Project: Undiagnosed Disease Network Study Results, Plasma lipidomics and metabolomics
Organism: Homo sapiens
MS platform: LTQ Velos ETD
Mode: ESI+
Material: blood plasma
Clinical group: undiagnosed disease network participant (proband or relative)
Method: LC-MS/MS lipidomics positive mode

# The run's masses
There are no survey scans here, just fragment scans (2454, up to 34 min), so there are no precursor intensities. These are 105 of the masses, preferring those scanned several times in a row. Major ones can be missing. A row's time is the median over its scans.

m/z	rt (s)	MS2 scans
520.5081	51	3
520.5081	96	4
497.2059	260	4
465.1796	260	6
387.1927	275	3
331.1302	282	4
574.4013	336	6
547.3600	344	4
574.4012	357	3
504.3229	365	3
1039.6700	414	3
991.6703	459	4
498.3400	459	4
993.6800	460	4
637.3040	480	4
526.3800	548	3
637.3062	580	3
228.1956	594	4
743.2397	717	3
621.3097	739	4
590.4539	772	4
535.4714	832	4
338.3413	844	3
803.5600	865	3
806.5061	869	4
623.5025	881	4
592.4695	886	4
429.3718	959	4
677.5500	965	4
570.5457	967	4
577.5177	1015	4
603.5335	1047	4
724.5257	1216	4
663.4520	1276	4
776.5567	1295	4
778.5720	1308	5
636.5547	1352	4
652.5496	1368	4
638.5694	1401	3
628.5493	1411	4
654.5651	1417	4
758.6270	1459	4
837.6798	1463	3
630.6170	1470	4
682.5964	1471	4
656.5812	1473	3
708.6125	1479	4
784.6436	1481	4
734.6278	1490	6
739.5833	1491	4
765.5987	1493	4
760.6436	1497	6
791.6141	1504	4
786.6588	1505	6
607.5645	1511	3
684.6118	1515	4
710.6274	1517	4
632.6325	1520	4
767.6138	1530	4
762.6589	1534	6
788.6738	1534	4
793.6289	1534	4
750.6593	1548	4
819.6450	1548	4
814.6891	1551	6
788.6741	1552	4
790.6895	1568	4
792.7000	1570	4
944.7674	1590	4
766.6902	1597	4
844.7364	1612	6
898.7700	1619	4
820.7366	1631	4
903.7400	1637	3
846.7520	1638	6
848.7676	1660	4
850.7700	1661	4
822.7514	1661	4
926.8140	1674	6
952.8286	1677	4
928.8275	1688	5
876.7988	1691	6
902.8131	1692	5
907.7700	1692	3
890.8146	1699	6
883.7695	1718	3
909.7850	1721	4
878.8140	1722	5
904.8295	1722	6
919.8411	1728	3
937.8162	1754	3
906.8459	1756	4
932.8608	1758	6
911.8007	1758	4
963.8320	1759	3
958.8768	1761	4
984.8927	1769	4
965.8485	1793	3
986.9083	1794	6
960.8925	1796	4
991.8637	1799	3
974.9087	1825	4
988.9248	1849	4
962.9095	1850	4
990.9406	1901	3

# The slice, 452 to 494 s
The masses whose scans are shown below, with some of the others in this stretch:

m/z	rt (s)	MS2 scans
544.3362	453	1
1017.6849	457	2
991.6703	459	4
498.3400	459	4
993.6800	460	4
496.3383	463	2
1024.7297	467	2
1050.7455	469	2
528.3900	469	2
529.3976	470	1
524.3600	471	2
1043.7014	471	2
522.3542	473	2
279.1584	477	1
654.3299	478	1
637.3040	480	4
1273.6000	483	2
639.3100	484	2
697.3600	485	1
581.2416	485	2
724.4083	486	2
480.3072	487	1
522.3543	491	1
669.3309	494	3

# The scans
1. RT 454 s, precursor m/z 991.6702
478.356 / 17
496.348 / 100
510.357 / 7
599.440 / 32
Ion formula C48H101N2O14P2+; adduct and structure open. A better scan would help confirm this.
Peak formulas, by exact mass: 599.440 C29H64N2O8P+; 478.356 C25H54NO3P2+

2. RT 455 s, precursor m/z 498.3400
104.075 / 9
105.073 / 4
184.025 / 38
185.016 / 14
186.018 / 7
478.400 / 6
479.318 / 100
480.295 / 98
Best ion formula, uncertain: C27H48NO7+. A better scan would help confirm this. Much of the strong signal is not assigned to this ion.

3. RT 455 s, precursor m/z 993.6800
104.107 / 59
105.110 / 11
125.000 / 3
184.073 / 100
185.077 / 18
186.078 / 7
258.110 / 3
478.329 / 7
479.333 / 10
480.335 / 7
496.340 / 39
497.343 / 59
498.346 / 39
Best ion formula, uncertain: C48H101N2O14P2+. The selected precursor is its M+2 isotope peak.

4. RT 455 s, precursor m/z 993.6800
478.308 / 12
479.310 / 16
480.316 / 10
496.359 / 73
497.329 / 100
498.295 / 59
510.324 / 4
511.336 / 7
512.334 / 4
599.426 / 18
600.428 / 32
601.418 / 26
Best ion formula, uncertain: C48H101N2O14P2+. The selected precursor is its M+2 isotope peak.

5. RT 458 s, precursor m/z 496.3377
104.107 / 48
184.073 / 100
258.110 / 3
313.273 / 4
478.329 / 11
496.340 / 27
LPC 16:0, C24H50NO7P, [M+H]+; lysophosphatidylcholine by its class-specific fragments.
Peak formulas, by exact mass: 496.340 precursor; 478.329 C24H49NO6P+; 184.073 C5H15NO4P+; 104.107 C5H14NO+

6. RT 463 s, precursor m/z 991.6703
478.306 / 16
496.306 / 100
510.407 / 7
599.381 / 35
Appears at about the same time as scan 5, and the two masses fit one molecule, C24H50NO7P, as [M+H]+ there and [2M+H]+ here. That would make the ion C48H101N2O14P2+.
Peak formulas, by exact mass: 599.381 C29H61O8P2+; 496.306 C30H42NO5+

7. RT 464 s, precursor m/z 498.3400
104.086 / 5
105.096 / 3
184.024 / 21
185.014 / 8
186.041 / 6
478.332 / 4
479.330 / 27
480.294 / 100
Best ion formula, uncertain: C27H48NO7+. A better scan would help confirm this. Much of the strong signal is not assigned to this ion.

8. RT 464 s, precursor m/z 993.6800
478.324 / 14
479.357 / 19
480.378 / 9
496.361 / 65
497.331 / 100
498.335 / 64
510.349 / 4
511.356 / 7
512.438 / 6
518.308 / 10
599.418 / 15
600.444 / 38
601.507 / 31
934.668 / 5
Best ion formula, uncertain: C48H101N2O14P2+. The selected precursor is its M+2 isotope peak.

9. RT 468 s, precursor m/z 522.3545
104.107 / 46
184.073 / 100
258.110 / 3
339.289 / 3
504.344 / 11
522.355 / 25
[M+H]+ of LPC 18:1, C26H52NO7P (rule-based lipid annotation).
Peak formulas, by exact mass: 522.355 precursor; 504.344 C26H51NO6P+; 184.073 C5H15NO4P+; 104.107 C5H14NO+

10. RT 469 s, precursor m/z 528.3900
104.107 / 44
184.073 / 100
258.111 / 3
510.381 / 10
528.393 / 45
Losses from the precursor: H2O to 510.381. Low-mass fragments fit 104.107 C5H14NO+.

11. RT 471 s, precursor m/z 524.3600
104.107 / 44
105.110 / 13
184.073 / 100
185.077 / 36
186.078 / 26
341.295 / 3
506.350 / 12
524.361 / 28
Ion formula C26H53NO7P+; adduct and structure open. Likely class: Glycerophospholipids. The selected precursor is its M+2 isotope peak.

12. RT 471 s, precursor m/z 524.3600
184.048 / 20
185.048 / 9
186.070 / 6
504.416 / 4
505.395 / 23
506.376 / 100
Best ion formula, uncertain: C26H53NO7P+. The selected precursor is its M+2 isotope peak.

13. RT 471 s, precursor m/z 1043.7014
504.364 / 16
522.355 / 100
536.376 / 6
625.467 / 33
Appears at about the same time as scan 9, and the two masses fit one molecule, C26H52NO7P, as [M+H]+ there and [2M+H]+ here. The ion is then C52H105N2O14P2+.

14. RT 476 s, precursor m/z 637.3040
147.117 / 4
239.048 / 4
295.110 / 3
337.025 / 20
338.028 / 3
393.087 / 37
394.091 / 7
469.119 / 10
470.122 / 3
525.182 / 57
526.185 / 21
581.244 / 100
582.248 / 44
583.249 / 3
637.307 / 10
Best ion formula, uncertain: C33H51O8P2+.
Structure candidates for C33H50O8P2 [M+H]+, most likely first: 0.47 CC(C)(C)c1ccc(OP2(=O)OCC3(CO2)COP(=O)(Oc2ccc(C(C)(C)C)cc2C(C)(C)C)OC3)c(C(C)(C)C)c1; 0.53 something else
Peak formulas, by exact mass: 637.307 precursor; 581.244 C29H43O8P2+; 525.182 C25H35O8P2+; 469.119 C21H27O8P2+; 393.087 C15H23O8P2+; 147.117 C11H15+

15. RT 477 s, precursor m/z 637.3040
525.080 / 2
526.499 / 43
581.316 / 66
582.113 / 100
Best ion formula, uncertain: C33H51O8P2+. Another ion of the same compound would help confirm this. Much of the strong signal is not assigned to this ion.

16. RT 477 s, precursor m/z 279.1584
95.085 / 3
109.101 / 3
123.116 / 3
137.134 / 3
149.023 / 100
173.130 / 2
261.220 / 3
Tentatively Dibutyl phthalate, CCCCOC(=O)c1ccccc1C(=O)OCCCC or a related isomer (C16H22O4, [M+H]+). Likely class: Benzene and substituted derivatives.
Peak formulas, by exact mass: 149.023 C8H5O3+

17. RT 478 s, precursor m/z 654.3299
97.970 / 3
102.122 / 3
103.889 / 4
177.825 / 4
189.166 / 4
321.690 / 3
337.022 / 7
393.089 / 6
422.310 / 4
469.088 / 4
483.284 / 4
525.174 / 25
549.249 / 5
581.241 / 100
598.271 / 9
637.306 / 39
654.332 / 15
Best ion formula, uncertain: C33H54NO8P2+.
Structure candidates for C33H50O8P2 [M+NH4]+, most likely first: 0.33 CC(C)(C)c1ccc(OP2(=O)OCC3(CO2)COP(=O)(Oc2ccc(C(C)(C)C)cc2C(C)(C)C)OC3)c(C(C)(C)C)c1; 0.67 something else
Peak formulas, by exact mass: 654.332 precursor; 637.306 C33H51O8P2+; 598.271 C29H46NO8P2+; 581.241 C29H43O8P2+; 337.022 C11H15O8P2+

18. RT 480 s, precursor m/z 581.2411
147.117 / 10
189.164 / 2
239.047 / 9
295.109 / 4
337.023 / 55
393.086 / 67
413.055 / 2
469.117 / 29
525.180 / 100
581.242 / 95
Losses from the precursor: C4H8 to 525.180. Low-mass fragments fit 147.117 C11H15+. Ranked ion formulas (unconfirmed): C23H42NaO15+ 0.08.

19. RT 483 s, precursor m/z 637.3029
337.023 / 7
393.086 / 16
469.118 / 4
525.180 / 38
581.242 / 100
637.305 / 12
Best ion formula, uncertain: C33H51O8P2+. Another ion of the same compound would help confirm this.
Peak formulas, by exact mass: 637.305 precursor; 581.242 C29H43O8P2+; 525.180 C25H35O8P2+; 469.118 C21H27O8P2+; 393.086 C15H23O8P2+; 337.023 C11H15O8P2+

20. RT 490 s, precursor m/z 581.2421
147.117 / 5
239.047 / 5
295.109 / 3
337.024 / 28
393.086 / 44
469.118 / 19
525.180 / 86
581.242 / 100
Losses from the precursor: C4H8 to 525.180. Low-mass fragments fit 147.117 C11H15+.

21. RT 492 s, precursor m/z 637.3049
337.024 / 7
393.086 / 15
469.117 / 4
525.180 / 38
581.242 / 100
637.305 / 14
Best ion formula, uncertain: C33H51O8P2+. Another ion of the same compound would help confirm this.
Peak formulas, by exact mass: 637.305 precursor; 581.242 C29H43O8P2+; 525.180 C25H35O8P2+; 469.117 C21H27O8P2+; 393.086 C15H23O8P2+; 337.024 C11H15O8P2+

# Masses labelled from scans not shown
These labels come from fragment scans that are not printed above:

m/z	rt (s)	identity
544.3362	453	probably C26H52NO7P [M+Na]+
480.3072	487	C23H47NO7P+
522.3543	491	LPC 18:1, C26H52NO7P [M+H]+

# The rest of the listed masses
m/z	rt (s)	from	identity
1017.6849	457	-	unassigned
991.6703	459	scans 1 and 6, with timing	probably [2M+H]+ of the molecule that gives 496.3383 (LPC 16:0)
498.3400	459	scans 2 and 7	tentatively C27H48NO7+ (the spectrum may be mixed)
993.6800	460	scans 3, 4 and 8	perhaps an isotope peak of C48H101N2O14P2+
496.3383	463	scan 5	LPC 16:0, C24H50NO7P [M+H]+
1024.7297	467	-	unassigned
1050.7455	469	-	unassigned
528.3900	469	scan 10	unassigned
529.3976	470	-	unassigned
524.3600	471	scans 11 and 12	perhaps an isotope peak of C26H53NO7P+
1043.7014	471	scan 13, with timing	probably [2M+H]+ of the molecule that gives 522.3542 (LPC 18:1)
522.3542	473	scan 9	LPC 18:1, C26H52NO7P [M+H]+
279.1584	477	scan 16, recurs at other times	tentatively Dibutyl phthalate or an isomer, C16H22O4 [M+H]+, usually a lab contaminant (perhaps background, or a peak's tail)
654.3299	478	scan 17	tentatively C33H54NO8P2+
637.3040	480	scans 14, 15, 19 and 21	tentatively C33H51O8P2+
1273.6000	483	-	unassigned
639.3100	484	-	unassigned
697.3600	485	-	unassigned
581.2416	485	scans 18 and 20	unassigned
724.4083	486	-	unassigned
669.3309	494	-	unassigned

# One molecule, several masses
- At 463 s, 2 masses probably come from one molecule, LPC 16:0 (C24H50NO7P): 496.3383 [M+H]+ and 991.6703 [2M+H]+.
- At 473 s, 2 masses probably come from one molecule, LPC 18:1 (C26H52NO7P): 522.3542 [M+H]+ and 1043.7014 [2M+H]+.